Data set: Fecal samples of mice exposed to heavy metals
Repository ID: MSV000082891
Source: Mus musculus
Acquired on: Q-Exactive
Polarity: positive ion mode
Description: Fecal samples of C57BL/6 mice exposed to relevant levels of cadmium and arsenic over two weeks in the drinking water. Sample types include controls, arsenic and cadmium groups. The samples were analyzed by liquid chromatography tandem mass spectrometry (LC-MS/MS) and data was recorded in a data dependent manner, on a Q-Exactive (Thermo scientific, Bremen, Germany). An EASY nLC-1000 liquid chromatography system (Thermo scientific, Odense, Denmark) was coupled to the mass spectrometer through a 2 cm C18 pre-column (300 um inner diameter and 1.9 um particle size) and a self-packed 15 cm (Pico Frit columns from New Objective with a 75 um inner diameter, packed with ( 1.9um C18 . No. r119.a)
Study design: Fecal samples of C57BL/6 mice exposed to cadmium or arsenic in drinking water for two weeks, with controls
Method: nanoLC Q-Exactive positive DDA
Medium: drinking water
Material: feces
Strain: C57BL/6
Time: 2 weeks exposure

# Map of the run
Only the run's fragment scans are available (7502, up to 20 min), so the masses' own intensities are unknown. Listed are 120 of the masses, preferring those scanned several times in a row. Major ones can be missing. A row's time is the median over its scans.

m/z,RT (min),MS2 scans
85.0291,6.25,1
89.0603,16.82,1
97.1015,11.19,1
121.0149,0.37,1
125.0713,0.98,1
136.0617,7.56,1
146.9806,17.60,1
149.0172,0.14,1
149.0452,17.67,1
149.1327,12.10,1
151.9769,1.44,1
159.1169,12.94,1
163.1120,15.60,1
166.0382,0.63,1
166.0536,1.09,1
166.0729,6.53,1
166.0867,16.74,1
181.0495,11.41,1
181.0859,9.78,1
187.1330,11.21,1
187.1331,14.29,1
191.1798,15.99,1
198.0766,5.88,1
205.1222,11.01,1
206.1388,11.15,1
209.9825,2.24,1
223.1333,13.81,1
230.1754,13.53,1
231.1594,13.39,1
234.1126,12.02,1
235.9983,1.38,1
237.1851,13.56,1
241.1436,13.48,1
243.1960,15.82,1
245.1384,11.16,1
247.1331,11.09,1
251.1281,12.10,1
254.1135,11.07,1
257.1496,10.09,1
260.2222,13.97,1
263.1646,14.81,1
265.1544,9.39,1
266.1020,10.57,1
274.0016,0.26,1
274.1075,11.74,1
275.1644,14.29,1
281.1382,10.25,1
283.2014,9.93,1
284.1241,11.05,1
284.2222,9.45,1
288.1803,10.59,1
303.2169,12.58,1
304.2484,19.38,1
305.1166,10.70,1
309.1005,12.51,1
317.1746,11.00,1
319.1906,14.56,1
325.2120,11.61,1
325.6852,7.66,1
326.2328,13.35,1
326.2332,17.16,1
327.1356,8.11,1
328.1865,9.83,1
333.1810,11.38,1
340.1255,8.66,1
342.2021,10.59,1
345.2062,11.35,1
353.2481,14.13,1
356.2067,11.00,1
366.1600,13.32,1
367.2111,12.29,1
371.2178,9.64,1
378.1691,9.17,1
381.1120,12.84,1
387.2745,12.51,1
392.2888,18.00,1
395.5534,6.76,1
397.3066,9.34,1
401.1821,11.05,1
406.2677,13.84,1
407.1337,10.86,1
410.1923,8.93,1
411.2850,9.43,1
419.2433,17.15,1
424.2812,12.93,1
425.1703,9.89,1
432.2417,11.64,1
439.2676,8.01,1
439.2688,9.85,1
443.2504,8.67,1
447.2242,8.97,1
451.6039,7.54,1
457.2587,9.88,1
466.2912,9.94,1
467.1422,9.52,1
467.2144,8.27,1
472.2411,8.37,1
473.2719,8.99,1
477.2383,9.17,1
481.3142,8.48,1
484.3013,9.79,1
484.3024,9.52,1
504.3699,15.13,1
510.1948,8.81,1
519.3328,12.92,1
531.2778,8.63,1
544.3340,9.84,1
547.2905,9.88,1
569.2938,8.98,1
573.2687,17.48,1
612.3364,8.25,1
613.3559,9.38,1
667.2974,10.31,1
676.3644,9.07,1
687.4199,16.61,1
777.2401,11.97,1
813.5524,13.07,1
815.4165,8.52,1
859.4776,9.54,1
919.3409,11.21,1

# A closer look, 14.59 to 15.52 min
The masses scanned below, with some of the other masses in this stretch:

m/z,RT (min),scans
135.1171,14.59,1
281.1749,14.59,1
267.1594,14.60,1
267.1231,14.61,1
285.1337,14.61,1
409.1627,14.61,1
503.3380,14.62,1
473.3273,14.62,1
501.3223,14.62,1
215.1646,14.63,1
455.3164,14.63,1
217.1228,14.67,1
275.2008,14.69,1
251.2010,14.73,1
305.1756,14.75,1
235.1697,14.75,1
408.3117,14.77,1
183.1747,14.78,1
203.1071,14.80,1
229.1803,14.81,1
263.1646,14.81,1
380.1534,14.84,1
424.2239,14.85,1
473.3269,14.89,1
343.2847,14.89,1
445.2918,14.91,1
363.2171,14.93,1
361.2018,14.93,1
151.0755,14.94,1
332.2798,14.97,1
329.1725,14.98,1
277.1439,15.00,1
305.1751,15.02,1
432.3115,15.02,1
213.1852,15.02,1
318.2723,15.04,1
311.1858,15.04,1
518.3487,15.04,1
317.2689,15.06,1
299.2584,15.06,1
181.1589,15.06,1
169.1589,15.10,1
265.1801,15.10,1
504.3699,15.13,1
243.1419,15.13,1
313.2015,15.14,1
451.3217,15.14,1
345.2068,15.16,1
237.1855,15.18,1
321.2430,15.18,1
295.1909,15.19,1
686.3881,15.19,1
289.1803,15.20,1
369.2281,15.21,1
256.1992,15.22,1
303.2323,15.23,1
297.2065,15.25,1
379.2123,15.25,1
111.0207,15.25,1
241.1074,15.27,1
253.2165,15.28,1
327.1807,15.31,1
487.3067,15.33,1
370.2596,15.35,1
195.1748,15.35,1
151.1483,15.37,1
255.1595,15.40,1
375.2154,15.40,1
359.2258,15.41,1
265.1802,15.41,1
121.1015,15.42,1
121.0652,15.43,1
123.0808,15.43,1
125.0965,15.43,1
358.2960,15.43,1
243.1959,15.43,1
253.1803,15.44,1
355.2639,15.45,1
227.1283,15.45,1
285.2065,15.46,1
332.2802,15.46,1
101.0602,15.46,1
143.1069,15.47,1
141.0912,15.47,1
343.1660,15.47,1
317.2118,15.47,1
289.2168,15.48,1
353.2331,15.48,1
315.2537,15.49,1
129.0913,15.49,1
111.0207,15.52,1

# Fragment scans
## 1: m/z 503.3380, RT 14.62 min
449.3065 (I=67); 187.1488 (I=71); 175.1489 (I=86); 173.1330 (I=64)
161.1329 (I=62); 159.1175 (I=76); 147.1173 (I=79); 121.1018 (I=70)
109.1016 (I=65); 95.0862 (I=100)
Tentative: ilexgeninA (C30H46O6, [M+H]+), CC1CCC2(C(=O)O)CCC3(C)C(=CCC4C5(C)CCC(O)C(C)(C(=O)O)C5CCC43C)C2C1(C)O, or a close isomer.
Annotated peaks: 95.0862 C7H11+ | 109.1016 C8H13+ | 121.1018 C9H13+ | 147.1173 C11H15+ | 159.1175 C12H15+ | 161.1329 C12H17+ | 173.1330 C13H17+ | 175.1489 C13H19+ | 187.1488 C14H19+

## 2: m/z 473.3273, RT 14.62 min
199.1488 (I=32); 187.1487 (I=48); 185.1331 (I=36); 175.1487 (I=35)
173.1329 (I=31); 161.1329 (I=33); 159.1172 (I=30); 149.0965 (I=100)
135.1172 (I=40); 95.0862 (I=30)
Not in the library, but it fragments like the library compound (C=C(C)C1CCC2(C(=O)O)CCC3(C)C(CCC4C5(C)CCC(=O)C(C)(C)C5C(O)CC43C)C12) offset by +1.9793 = +O -CH2. So [M+H]+ of C29H44O5. The link is tentative.
Annotated peaks: 95.0862 C7H11+ | 135.1172 C10H15+ | 149.0965 C10H13O+ | 159.1172 C12H15+ | 161.1329 C12H17+ | 173.1329 C13H17+ | 175.1487 C13H19+ | 185.1331 C14H17+ | 187.1487 C14H19+ | 199.1488 C15H19+

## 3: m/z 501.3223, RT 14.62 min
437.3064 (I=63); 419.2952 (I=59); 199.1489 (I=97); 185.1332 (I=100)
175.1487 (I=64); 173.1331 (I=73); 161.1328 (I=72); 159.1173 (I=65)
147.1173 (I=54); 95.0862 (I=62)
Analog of ilexgeninA (CC1CCC2(C(=O)O)CCC3(C)C(=CCC4C5(C)CCC(O)C(C)(C(=O)O)C5CCC43C)C2C1(C)O); mass difference -2.0157, -H2. Formula C30H44O6, [M+H]+. Treat the relationship as a lead only.
Annotated peaks: 95.0862 C7H11+ | 147.1173 C11H15+ | 159.1173 C12H15+ | 161.1328 C12H17+ | 173.1331 C13H17+ | 175.1487 C13H19+ | 185.1332 C14H17+ | 199.1489 C15H19+ | 419.2952 C29H39O2+ | 437.3064 C29H41O3+ (CH2O2 + H2O lost)

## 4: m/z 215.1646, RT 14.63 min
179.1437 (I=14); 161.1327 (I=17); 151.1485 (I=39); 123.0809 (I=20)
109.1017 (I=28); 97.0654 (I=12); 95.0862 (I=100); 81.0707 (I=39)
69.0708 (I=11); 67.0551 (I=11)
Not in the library, but it fragments like 3-Hydroxydecanoic acid (CCCCCCCC(O)CC(=O)O) offset by +26.0157 = +C2H2. Ion C12H23O3+, neutral C12H22O3. The link is tentative.
Annotated peaks: 67.0551 C5H7+ (C7H16O3 lost) | 69.0708 C5H9+ (C7H14O3 lost) | 81.0707 C6H9+ (C6H14O3 lost) | 95.0862 C7H11+ (C5H12O3 lost) | 97.0654 C6H9O+ (C6H14O2 lost) | 109.1017 C8H13+ (C4H10O3 lost) | 161.1327 C12H17+ (3 H2O lost) | 179.1437 C12H19O+ (2 H2O lost)

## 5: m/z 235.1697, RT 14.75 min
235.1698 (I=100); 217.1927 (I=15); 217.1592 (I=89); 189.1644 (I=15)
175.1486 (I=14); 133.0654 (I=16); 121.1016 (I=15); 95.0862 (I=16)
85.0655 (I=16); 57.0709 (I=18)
Ion formula C15H23O2+; adduct and structure open. Estimated probability 1.00.
Annotated peaks: 57.0709 C4H9+ (C11H14O2 lost) | 85.0655 C5H9O+ (C10H14O lost) | 95.0862 C7H11+ (C8H12O2 lost) | 121.1016 C9H13+ (C6H10O2 lost) | 133.0654 C9H9O+ (C6H14O lost) | 175.1486 C13H19+ (C2H4O2 lost) | 189.1644 C14H21+ (CH2O2 lost) | 217.1592 C15H21O+ (H2O lost) | 235.1698 C15H23O2+ (precursor)
Candidates for C15H22O2 [M+H]+, with the chance of each: Valerenic acid, CC(=CC1CCC(C)C2CCC(C)=C12)C(=O)O: 0.17 | C=C(C)C1CC=C(C)C(OC(=O)C(C)=CC)C1: 0.03 | not listed: 0.80

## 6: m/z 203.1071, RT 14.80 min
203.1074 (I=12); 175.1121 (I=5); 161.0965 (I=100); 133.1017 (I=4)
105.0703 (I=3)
Ion formula C13H15O2+; adduct and structure open. Estimated probability 1.00.
Annotated peaks: 133.1017 C10H13+ (C3H2O2 lost) | 161.0965 C11H13O+ (C2H2O lost) | 175.1121 C12H15O+ (CO lost) | 203.1074 C13H15O2+ (precursor)

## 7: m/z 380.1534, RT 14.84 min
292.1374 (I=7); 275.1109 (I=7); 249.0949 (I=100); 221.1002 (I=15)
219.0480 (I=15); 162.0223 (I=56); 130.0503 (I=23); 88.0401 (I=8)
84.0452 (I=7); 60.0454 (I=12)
Ion formula C19H26NO5S+; adduct and structure open. Estimated probability 0.91.
Annotated peaks: 60.0454 C2H6NO+ | 84.0452 C4H6NO+ | 88.0401 C3H6NO2+ | 130.0503 C5H8NO3+ | 162.0223 C5H8NO3S+ | 219.0480 C12H11O2S+ (C7H15NO3 lost) | 221.1002 C13H17OS+ (C6H9NO4 lost) | 249.0949 C14H17O2S+ (C5H9NO3 lost) | 275.1109 C16H19O2S+ (C3H7NO3 lost) | 292.1374 C16H22NO2S+ (C3H4O3 lost)

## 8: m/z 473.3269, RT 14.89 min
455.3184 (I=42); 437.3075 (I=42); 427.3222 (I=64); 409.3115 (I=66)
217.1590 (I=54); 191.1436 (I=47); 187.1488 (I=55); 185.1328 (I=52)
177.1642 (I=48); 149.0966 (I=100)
C29H45O5+; most likely C29H44O5 as [M+H]+. No structure assigned. Estimated probability 0.90.
Annotated peaks: 149.0966 C10H13O+ | 177.1642 C13H21+ | 185.1328 C14H17+ | 187.1488 C14H19+ | 191.1436 C13H19O+ | 217.1590 C15H21O+ | 409.3115 C28H41O2+ (CH2O2 + H2O lost) | 427.3222 C28H43O3+ (CH2O2 lost) | 437.3075 C29H41O3+ (2 H2O lost) | 455.3184 C29H43O4+ (H2O lost)

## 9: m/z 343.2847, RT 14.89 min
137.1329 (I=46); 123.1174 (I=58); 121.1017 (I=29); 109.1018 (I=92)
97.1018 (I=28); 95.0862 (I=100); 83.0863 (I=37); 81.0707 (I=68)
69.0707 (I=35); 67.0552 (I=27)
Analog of FA 20:2; mass difference +34.0055, +H2O2. That gives C20H38O4 ([M+H]+). The scaffold is a hypothesis.
Annotated peaks: 67.0552 C5H7+ | 81.0707 C6H9+ | 83.0863 C6H11+ | 95.0862 C7H11+ | 97.1018 C7H13+ | 109.1018 C8H13+ | 121.1017 C9H13+ | 123.1174 C9H15+ | 137.1329 C10H17+

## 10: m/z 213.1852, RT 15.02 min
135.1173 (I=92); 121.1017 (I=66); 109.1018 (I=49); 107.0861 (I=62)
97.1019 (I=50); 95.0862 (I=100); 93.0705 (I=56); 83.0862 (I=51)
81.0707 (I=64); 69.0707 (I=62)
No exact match. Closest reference: FA 14:1 ([M+H]+ 227.2006), shifted by -14.0157 (-CH2). So [M+H]+ of C13H24O2. Suggests one CH2 fewer (demethylated form or lower homolog). The formula is firmer than the structure.
Annotated peaks: 69.0707 C5H9+ (C8H16O2 lost) | 81.0707 C6H9+ (C7H16O2 lost) | 83.0862 C6H11+ (C7H14O2 lost) | 93.0705 C7H9+ | 95.0862 C7H11+ (C6H14O2 lost) | 97.1019 C7H13+ (C6H12O2 lost) | 107.0861 C8H11+ | 109.1018 C8H13+ (C5H12O2 lost) | 135.1173 C10H15+

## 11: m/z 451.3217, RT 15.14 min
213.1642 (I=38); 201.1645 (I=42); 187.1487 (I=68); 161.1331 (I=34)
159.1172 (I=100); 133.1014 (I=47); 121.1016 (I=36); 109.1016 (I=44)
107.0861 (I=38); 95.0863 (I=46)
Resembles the [M+H-H2O]+ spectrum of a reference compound (CC(=CCCC(C)C1CCC2(C)C3=CCC4C(C)(C)C(=O)CCC4(C)C3CCC12C)C(=O)O, m/z 437.3414); the precursor differs by +O -H2. That gives C30H43O3+. Probably CH2 oxidized to a carbonyl; the site is not known. Treat the relationship as a lead only.
Annotated peaks: 95.0863 C7H11+ | 107.0861 C8H11+ | 109.1016 C8H13+ | 121.1016 C9H13+ | 133.1014 C10H13+ | 159.1172 C12H15+ | 161.1331 C12H17+ | 187.1487 C14H19+ | 201.1645 C15H21+

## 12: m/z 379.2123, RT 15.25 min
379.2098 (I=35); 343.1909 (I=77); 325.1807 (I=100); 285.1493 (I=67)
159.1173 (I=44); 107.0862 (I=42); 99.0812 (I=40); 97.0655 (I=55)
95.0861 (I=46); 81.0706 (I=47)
C21H31O6+; most likely C21H30O6 as [M+H]+. No structure assigned. Estimated probability 0.80.
Annotated peaks: 81.0706 C6H9+ | 95.0861 C7H11+ | 97.0655 C6H9O+ | 99.0812 C6H11O+ | 107.0862 C8H11+ | 159.1173 C12H15+ | 285.1493 C18H21O3+ | 325.1807 C21H25O3+ (3 H2O lost) | 343.1909 C21H27O4+ (2 H2O lost) | 379.2098 C21H31O6+ (precursor)

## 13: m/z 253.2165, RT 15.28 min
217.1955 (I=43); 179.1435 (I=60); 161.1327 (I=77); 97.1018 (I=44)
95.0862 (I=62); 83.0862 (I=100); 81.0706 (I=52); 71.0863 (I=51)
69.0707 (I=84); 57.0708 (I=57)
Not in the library, but it fragments like FA 14:1 offset by +26.0157 = +C2H2. Formula C16H28O2, [M+H]+. Most simply C2H2 more (two carbons and a double bond), position undetermined. The formula is firmer than the structure.
Annotated peaks: 57.0708 C4H9+ (C12H20O2 lost) | 69.0707 C5H9+ (C11H20O2 lost) | 71.0863 C5H11+ (C11H18O2 lost) | 81.0706 C6H9+ (C10H20O2 lost) | 83.0862 C6H11+ (C10H18O2 lost) | 95.0862 C7H11+ (C9H18O2 lost) | 97.1018 C7H13+ (C9H16O2 lost) | 179.1435 C12H19O+ (C4H10O lost) | 217.1955 C16H25+ (2 H2O lost)

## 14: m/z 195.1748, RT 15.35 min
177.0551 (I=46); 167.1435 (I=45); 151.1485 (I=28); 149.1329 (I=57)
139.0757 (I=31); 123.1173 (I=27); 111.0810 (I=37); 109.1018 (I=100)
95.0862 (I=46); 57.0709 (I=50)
Ion formula C13H23O+; adduct and structure open. Estimated probability 1.00.
Annotated peaks: 57.0709 C4H9+ (C9H14O lost) | 95.0862 C7H11+ (C6H12O lost) | 109.1018 C8H13+ (C5H10O lost) | 111.0810 C7H11O+ (C6H12 lost) | 123.1173 C9H15+ (C4H8O lost) | 149.1329 C11H17+ (C2H6O lost) | 151.1485 C11H19+ (C2H4O lost) | 167.1435 C11H19O+ (C2H4 lost)

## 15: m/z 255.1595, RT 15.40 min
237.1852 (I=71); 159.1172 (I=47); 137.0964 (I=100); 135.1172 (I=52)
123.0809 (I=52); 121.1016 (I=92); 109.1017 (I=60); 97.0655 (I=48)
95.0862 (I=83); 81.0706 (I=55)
Ion formula C14H23O4+; adduct and structure open. Estimated probability 0.97.
Annotated peaks: 81.0706 C6H9+ (C8H14O4 lost) | 95.0862 C7H11+ (C7H12O4 lost) | 97.0655 C6H9O+ (C8H14O3 lost) | 109.1017 C8H13+ (C6H10O4 lost) | 121.1016 C9H13+ (C5H10O4 lost) | 123.0809 C8H11O+ (C6H12O3 lost) | 135.1172 C10H15+ (C4H8O4 lost) | 137.0964 C9H13O+ (C5H10O3 lost) | 159.1172 C12H15+

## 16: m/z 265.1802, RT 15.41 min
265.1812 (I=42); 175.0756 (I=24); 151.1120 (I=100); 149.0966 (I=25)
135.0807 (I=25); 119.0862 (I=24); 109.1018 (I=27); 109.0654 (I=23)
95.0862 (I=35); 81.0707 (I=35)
Ion formula C16H25O3+; adduct and structure open. Estimated probability 0.99.
Annotated peaks: 81.0707 C6H9+ (C10H16O3 lost) | 95.0862 C7H11+ (C9H14O3 lost) | 109.0654 C7H9O+ (C9H16O2 lost) | 109.1018 C8H13+ (C8H12O3 lost) | 119.0862 C9H11+ (C7H14O3 lost) | 135.0807 C9H11O+ (C7H14O2 lost) | 149.0966 C10H13O+ (C6H12O2 lost) | 151.1120 C10H15O+ (C6H10O2 lost) | 265.1812 C16H25O3+ (precursor)

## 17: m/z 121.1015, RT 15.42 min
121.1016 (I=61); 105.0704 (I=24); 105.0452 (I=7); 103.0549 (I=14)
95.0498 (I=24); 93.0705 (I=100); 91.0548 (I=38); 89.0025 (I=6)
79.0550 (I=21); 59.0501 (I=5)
Ion formula C9H13+; adduct and structure open. Estimated probability 1.00.
Annotated peaks: 79.0550 C6H7+ (C3H6 lost) | 91.0548 C7H7+ (C2H6 lost) | 93.0705 C7H9+ (C2H4 lost) | 105.0704 C8H9+ (CH4 lost) | 121.1016 C9H13+ (precursor)
Candidates for C9H14O [M+H-H2O]+, with the chance of each: 2-methylocta-3,5,7-trien-2-ol, C=CC=CC=CC(C)(C)O: 0.13 | nona-3,5,7-trien-2-ol, CC=CC=CC=CC(C)O: 0.09 | 2,6-dimethylhept-5-en-3-yn-2-ol, CC(C)=CC#CC(C)(C)O: 0.04 | not listed: 0.74

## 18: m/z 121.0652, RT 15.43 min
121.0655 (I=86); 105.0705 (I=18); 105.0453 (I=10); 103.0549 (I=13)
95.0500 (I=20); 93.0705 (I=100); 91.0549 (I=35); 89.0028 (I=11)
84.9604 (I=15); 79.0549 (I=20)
Ion formula C8H9O+; adduct and structure open. Estimated probability 1.00.
Annotated peaks: 79.0549 C6H7+ (C2H2O lost) | 91.0549 C7H7+ (CH2O lost) | 93.0705 C7H9+ (CO lost) | 95.0500 C6H7O+ (C2H2 lost) | 103.0549 C8H7+ (H2O lost) | 121.0655 C8H9O+ (precursor)

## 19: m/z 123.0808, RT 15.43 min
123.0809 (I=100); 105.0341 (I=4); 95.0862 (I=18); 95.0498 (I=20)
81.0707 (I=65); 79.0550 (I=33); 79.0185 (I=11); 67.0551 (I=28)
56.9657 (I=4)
C8H11O+; most likely C8H10O as [M+H]+. No structure assigned. Estimated probability 0.99.
Annotated peaks: 67.0551 C5H7+ (C3H4O lost) | 79.0185 C5H3O+ (C3H8 lost) | 79.0550 C6H7+ (C2H4O lost) | 81.0707 C6H9+ (C2H2O lost) | 95.0498 C6H7O+ (C2H4 lost) | 95.0862 C7H11+ (CO lost) | 123.0809 C8H11O+ (precursor)
Candidates for C8H10O [M+H]+, with the chance of each: 4-Ethylphenol, CCc1ccc(O)cc1: 0.07 | 1-Phenylethanol, CC(O)c1ccccc1: 0.07 | 2-Ethylphenol, CCc1ccccc1O: 0.04 | 2-Methylbenzyl alcohol, Cc1ccccc1CO: 0.03 | not listed: 0.79

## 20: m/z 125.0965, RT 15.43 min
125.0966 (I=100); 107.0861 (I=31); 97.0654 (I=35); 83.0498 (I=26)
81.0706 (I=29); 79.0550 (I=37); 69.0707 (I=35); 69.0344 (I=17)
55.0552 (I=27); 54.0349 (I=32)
Ion formula C8H13O+; adduct and structure open. Estimated probability 1.00.
Annotated peaks: 55.0552 C4H7+ (C4H6O lost) | 69.0344 C4H5O+ (C4H8 lost) | 69.0707 C5H9+ (C3H4O lost) | 79.0550 C6H7+ (C2H6O lost) | 81.0706 C6H9+ (C2H4O lost) | 83.0498 C5H7O+ (C3H6 lost) | 97.0654 C6H9O+ (C2H4 lost) | 107.0861 C8H11+ (H2O lost) | 125.0966 C8H13O+ (precursor)

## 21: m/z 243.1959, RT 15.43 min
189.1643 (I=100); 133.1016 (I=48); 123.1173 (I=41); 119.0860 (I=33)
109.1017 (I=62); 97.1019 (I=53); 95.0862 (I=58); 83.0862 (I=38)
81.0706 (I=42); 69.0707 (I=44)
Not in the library, but it fragments like 12-Hydroxy lauric acid (O=C(O)CCCCCCCCCCCO) offset by +26.0157 = +C2H2. That gives C14H26O3 ([M+H]+). Suggests C2H2 more (two carbons and a double bond). The scaffold is a hypothesis.
Annotated peaks: 69.0707 C5H9+ (C9H18O3 lost) | 81.0706 C6H9+ (C8H18O3 lost) | 83.0862 C6H11+ (C8H16O3 lost) | 95.0862 C7H11+ (C7H16O3 lost) | 97.1019 C7H13+ (C7H14O3 lost) | 109.1017 C8H13+ (C6H14O3 lost) | 119.0860 C9H11+ | 123.1173 C9H15+ (C5H12O3 lost) | 133.1016 C10H13+ | 189.1643 C14H21+ (3 H2O lost)

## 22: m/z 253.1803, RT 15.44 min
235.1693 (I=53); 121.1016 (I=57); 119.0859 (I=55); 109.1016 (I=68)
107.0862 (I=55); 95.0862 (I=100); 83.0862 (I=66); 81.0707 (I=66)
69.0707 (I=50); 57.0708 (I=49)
Ion formula C15H25O3+; adduct and structure open. Estimated probability 0.99.
Annotated peaks: 57.0708 C4H9+ (C11H16O3 lost) | 69.0707 C5H9+ (C10H16O3 lost) | 81.0707 C6H9+ (C9H16O3 lost) | 83.0862 C6H11+ (C9H14O3 lost) | 95.0862 C7H11+ (C8H14O3 lost) | 107.0862 C8H11+ (C7H14O3 lost) | 109.1016 C8H13+ (C7H12O3 lost) | 119.0859 C9H11+ (C6H14O3 lost) | 121.1016 C9H13+ (C6H12O3 lost) | 235.1693 C15H23O2+ (H2O lost)

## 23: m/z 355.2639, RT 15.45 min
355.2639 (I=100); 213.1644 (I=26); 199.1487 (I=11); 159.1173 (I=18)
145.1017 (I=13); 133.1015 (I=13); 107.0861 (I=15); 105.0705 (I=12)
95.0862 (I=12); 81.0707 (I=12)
Ion formula C24H35O2+; adduct and structure open. Estimated probability 1.00.
Annotated peaks: 81.0707 C6H9+ | 95.0862 C7H11+ | 105.0705 C8H9+ | 107.0861 C8H11+ | 133.1015 C10H13+ | 145.1017 C11H13+ | 159.1173 C12H15+ (C12H20O2 lost) | 199.1487 C15H19+ (C9H16O2 lost) | 213.1644 C16H21+ (C8H14O2 lost) | 355.2639 C24H35O2+ (precursor)

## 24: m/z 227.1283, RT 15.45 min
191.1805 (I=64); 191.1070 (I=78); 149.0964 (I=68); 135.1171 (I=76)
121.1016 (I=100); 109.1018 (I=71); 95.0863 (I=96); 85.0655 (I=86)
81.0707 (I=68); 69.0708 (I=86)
Ion formula C12H19O4+; adduct and structure open. Estimated probability 1.00.
Annotated peaks: 69.0708 C5H9+ (C7H10O4 lost) | 81.0707 C6H9+ (C6H10O4 lost) | 85.0655 C5H9O+ (C7H10O3 lost) | 95.0863 C7H11+ (C5H8O4 lost) | 109.1018 C8H13+ (C4H6O4 lost) | 121.1016 C9H13+ (C3H6O4 lost) | 135.1171 C10H15+ (C2H4O4 lost) | 149.0964 C10H13O+ (C2H6O3 lost) | 191.1070 C12H15O2+ (2 H2O lost)

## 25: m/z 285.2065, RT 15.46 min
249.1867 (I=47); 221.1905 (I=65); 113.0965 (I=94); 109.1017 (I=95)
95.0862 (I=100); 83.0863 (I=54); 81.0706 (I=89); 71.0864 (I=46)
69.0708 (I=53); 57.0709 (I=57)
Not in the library, but it fragments like Nephromopsic acid (CCCCCCCCCCCCCC1OC(=O)C(C)C1C(=O)O) offset by -42.0470 = -C3H6. That gives C16H28O4 ([M+H]+). Treat the relationship as a lead only.
Annotated peaks: 57.0709 C4H9+ | 69.0708 C5H9+ | 71.0864 C5H11+ | 81.0706 C6H9+ | 83.0863 C6H11+ | 95.0862 C7H11+ (C9H18O4 lost) | 109.1017 C8H13+ (C8H16O4 lost) | 221.1905 C15H25O+ (CH2O2 + H2O lost) | 249.1867 C16H25O2+ (2 H2O lost)

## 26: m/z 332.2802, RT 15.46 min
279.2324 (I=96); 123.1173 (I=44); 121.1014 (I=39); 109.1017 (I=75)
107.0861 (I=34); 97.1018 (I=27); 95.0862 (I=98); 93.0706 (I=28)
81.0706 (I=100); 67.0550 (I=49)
C18H38NO4+; most likely C18H34O4 as [M+NH4]+. No structure assigned. Estimated probability 0.95.
Annotated peaks: 67.0550 C5H7+ | 81.0706 C6H9+ | 93.0706 C7H9+ | 95.0862 C7H11+ | 97.1018 C7H13+ | 107.0861 C8H11+ | 109.1017 C8H13+ | 121.1014 C9H13+ | 123.1173 C9H15+ | 279.2324 C18H31O2+ (2 H2O + NH3 lost)

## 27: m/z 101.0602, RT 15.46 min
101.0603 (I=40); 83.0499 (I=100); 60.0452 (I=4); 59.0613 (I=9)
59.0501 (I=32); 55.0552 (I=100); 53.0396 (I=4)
Ion formula C5H9O2+; adduct and structure open. Estimated probability 1.00. Class: Lactones.
Annotated peaks: 55.0552 C4H7+ (CH2O2 lost) | 59.0501 C3H7O+ (C2H2O lost) | 83.0499 C5H7O+ (H2O lost) | 101.0603 C5H9O2+ (precursor)

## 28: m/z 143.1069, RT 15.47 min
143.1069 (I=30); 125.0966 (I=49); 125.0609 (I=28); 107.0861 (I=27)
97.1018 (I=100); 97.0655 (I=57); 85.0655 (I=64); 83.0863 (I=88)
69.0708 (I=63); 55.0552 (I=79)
Ion formula C8H15O2+; adduct and structure open. Estimated probability 1.00.
Annotated peaks: 55.0552 C4H7+ (C4H8O2 lost) | 69.0708 C5H9+ (C3H6O2 lost) | 83.0863 C6H11+ (C2H4O2 lost) | 85.0655 C5H9O+ (C3H6O lost) | 97.0655 C6H9O+ (C2H6O lost) | 97.1018 C7H13+ (CH2O2 lost) | 107.0861 C8H11+ (2 H2O lost) | 125.0966 C8H13O+ (H2O lost) | 143.1069 C8H15O2+ (precursor)

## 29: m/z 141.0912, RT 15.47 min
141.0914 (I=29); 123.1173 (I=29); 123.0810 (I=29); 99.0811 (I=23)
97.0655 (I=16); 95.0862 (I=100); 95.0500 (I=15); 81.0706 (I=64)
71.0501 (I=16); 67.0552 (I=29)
C8H13O2+; most likely C8H12O2 as [M+H]+. No structure assigned. Estimated probability 0.81.
Annotated peaks: 67.0552 C5H7+ (C3H6O2 lost) | 71.0501 C4H7O+ (C4H6O lost) | 81.0706 C6H9+ (C2H4O2 lost) | 95.0500 C6H7O+ (C2H6O lost) | 95.0862 C7H11+ (CH2O2 lost) | 97.0655 C6H9O+ (C2H4O lost) | 99.0811 C6H11O+ (C2H2O lost) | 123.0810 C8H11O+ (H2O lost) | 141.0914 C8H13O2+ (precursor)

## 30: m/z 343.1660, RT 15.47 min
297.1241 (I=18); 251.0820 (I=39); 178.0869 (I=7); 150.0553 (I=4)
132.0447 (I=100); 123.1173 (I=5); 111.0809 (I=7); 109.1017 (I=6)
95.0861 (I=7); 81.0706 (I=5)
C19H23N2O4+; most likely C19H22N2O4 as [M+H]+. No structure assigned. Estimated probability 0.97. Class: Benzene and substituted derivatives.
Annotated peaks: 81.0706 C6H9+ | 95.0861 C7H11+ | 109.1017 C8H13+ | 111.0809 C7H11O+ | 123.1173 C9H15+ | 132.0447 C8H6NO+ | 150.0553 C8H8NO2+ (C11H15NO2 lost) | 178.0869 C10H12NO2+ (C9H11NO2 lost) | 297.1241 C17H17N2O3+ (C2H6O lost)
Candidates for C19H22N2O4 [M+H]+, with the chance of each: CCOC(=O)Nc1ccccc1Cc1ccccc1NC(=O)OCC: 0.07 | CCOC(=O)Nc1ccc(Cc2ccc(NC(=O)OCC)cc2)cc1: 0.07 | not listed: 0.86

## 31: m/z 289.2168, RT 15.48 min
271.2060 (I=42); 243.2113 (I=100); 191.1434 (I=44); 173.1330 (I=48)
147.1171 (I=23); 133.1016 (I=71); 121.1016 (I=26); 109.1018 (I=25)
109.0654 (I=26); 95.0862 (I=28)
Ion formula C19H29O2+; adduct and structure open. Estimated probability 1.00.
Annotated peaks: 95.0862 C7H11+ (C12H18O2 lost) | 109.0654 C7H9O+ (C12H20O lost) | 109.1018 C8H13+ (C11H16O2 lost) | 121.1016 C9H13+ (C10H16O2 lost) | 133.1016 C10H13+ (C9H16O2 lost) | 147.1171 C11H15+ (C8H14O2 lost) | 173.1330 C13H17+ (C6H12O2 lost) | 191.1434 C13H19O+ (C6H10O lost) | 243.2113 C18H27+ (CH2O2 lost) | 271.2060 C19H27O+ (H2O lost)

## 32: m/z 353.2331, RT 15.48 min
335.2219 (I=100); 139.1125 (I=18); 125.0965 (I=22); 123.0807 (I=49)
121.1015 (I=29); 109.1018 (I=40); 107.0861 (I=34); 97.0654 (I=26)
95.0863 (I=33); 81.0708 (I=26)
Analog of 6-Oxocativic acid (CC1=CC(=O)C2C(C)(C)CCCC2(C)C1CCC(C)CC(=O)O); mass difference +31.9898, +O2. Likely C20H32O5, observed as [M+H]+. The link is tentative.
Annotated peaks: 81.0708 C6H9+ | 95.0863 C7H11+ | 97.0654 C6H9O+ | 107.0861 C8H11+ | 109.1018 C8H13+ | 121.1015 C9H13+ | 123.0807 C8H11O+ | 139.1125 C9H15O+ | 335.2219 C20H31O4+ (H2O lost)

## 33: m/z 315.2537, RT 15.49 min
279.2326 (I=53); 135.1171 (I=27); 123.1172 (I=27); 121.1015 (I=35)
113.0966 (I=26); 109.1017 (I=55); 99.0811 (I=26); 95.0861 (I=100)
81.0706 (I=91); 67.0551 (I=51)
C18H35O4+; most likely C18H34O4 as [M+H]+. No structure assigned. Estimated probability 0.79.
Annotated peaks: 67.0551 C5H7+ | 81.0706 C6H9+ | 95.0861 C7H11+ | 99.0811 C6H11O+ | 109.1017 C8H13+ | 113.0966 C7H13O+ | 121.1015 C9H13+ | 123.1172 C9H15+ (C9H20O4 lost) | 135.1171 C10H15+ | 279.2326 C18H31O2+ (2 H2O lost)
Candidates for C18H34O4 [M+H]+, with the chance of each: 18-hydroxy-(9,10)-epoxy-octadecanoate, O=C(O)CCCCCCCC1OC1CCCCCCCCO: 0.10 | not listed: 0.90

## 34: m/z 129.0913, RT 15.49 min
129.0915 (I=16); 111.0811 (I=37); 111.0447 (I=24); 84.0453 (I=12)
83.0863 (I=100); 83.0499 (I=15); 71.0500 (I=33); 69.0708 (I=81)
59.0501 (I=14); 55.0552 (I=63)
C7H13O2+; most likely C7H12O2 as [M+H]+. No structure assigned. Estimated probability 0.91.
Annotated peaks: 55.0552 C4H7+ (C3H6O2 lost) | 59.0501 C3H7O+ (C4H6O lost) | 69.0708 C5H9+ (C2H4O2 lost) | 71.0500 C4H7O+ (C3H6O lost) | 83.0499 C5H7O+ (C2H6O lost) | 83.0863 C6H11+ (CH2O2 lost) | 111.0811 C7H11O+ (H2O lost) | 129.0915 C7H13O2+ (precursor)

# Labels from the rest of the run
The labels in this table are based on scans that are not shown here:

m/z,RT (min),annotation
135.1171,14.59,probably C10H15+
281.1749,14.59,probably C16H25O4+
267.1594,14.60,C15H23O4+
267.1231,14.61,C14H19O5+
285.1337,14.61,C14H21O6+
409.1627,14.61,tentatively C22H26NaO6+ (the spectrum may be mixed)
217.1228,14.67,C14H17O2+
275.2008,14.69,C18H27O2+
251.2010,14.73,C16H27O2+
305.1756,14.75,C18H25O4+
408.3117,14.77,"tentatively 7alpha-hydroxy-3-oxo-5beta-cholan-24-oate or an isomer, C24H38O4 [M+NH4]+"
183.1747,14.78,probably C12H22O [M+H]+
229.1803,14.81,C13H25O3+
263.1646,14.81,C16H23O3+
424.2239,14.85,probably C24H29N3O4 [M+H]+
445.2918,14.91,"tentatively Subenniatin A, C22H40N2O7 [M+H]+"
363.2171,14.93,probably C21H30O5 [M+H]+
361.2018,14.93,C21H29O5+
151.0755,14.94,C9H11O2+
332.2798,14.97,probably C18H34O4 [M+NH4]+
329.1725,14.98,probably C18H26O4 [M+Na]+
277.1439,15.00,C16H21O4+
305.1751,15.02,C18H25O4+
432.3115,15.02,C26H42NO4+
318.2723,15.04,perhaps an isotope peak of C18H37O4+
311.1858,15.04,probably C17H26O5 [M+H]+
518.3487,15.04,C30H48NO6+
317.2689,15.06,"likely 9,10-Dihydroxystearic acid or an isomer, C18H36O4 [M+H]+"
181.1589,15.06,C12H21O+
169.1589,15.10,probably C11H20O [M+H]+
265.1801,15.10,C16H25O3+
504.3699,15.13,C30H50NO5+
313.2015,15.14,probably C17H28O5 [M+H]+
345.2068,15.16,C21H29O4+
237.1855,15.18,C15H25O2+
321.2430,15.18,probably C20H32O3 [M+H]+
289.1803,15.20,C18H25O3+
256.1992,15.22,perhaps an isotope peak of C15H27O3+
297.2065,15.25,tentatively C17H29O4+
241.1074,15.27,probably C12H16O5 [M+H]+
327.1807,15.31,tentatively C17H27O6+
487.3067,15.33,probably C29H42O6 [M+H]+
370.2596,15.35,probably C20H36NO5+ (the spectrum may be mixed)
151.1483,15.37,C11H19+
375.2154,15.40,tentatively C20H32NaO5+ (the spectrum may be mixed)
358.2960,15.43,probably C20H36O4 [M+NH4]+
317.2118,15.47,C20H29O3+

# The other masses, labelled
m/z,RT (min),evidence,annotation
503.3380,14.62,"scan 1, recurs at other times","tentatively ilexgeninA or an isomer, C30H46O6 [M+H]+ (perhaps background, or a peak's tail)"
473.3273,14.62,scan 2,probably C29H44O5 [M+H]+
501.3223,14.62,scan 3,probably C30H44O6 [M+H]+
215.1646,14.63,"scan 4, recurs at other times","C12H23O3+ (perhaps background, or a peak's tail)"
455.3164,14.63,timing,probably [M+H-H2O]+ of the molecule that gives 473.3273 (C29H44O5)
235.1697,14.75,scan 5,C15H23O2+
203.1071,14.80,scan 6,C13H15O2+
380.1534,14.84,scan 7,C19H26NO5S+
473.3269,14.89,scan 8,probably C29H44O5 [M+H]+
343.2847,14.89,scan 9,probably C20H38O4 [M+H]+
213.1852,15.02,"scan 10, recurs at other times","probably C13H24O2 [M+H]+ (perhaps background, or a peak's tail)"
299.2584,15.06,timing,"probably [M+H-H2O]+ of the molecule that gives 317.2689 (likely 9,10-Dihydroxystearic acid or an isomer)"
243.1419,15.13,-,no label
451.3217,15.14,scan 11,C30H43O3+
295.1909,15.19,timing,probably [M+H-H2O]+ of the molecule that gives 313.2015 (C17H28O5)
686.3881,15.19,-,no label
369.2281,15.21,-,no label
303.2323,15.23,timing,probably [M+H-H2O]+ of the molecule that gives 321.2430 (C20H32O3)
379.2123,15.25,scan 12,probably C21H30O6 [M+H]+
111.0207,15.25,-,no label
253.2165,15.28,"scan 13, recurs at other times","probably C16H28O2 [M+H]+ (perhaps background, or a peak's tail)"
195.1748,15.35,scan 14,C13H23O+
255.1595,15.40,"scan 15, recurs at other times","C14H23O4+ (perhaps background, or a peak's tail)"
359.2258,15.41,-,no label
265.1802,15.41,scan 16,C16H25O3+
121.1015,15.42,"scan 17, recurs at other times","C9H13+ (perhaps background, or a peak's tail)"
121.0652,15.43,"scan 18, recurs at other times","C8H9O+ (perhaps background, or a peak's tail)"
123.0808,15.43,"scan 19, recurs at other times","probably C8H10O [M+H]+ (perhaps background, or a peak's tail)"
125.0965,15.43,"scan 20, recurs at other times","C8H13O+ (perhaps background, or a peak's tail)"
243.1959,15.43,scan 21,probably C14H26O3 [M+H]+
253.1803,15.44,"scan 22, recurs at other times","C15H25O3+ (perhaps background, or a peak's tail)"
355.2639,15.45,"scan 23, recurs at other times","C24H35O2+ (perhaps background, or a peak's tail)"
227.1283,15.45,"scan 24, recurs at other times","C12H19O4+ (perhaps background, or a peak's tail)"
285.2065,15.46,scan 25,probably C16H28O4 [M+H]+
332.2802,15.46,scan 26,probably C18H34O4 [M+NH4]+
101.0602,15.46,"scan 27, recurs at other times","C5H9O2+ (perhaps background, or a peak's tail)"
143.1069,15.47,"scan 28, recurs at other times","C8H15O2+ (perhaps background, or a peak's tail)"
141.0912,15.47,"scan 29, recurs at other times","probably C8H12O2 [M+H]+ (perhaps background, or a peak's tail)"
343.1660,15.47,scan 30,probably C19H22N2O4 [M+H]+
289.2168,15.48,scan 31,C19H29O2+
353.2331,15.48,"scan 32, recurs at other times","probably C20H32O5 [M+H]+ (perhaps background, or a peak's tail)"
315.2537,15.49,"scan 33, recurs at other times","probably C18H34O4 [M+H]+ (perhaps background, or a peak's tail)"
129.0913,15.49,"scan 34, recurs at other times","probably C7H12O2 [M+H]+ (perhaps background, or a peak's tail)"
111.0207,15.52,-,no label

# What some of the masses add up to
- At 14.62 min, 2 masses probably come from one molecule, C29H44O5: 473.3273 [M+H]+ and 455.3164 [M+H-H2O]+.
- At 15.06 min, 2 masses probably come from one molecule, likely 9,10-Dihydroxystearic acid or an isomer (C18H36O4): 317.2689 [M+H]+ and 299.2584 [M+H-H2O]+.
- At 15.14 min, 2 masses probably come from one molecule, C17H28O5: 313.2015 [M+H]+ and 295.1909 [M+H-H2O]+.
- At 15.18 min, 2 masses probably come from one molecule, C20H32O3: 321.2430 [M+H]+ and 303.2323 [M+H-H2O]+.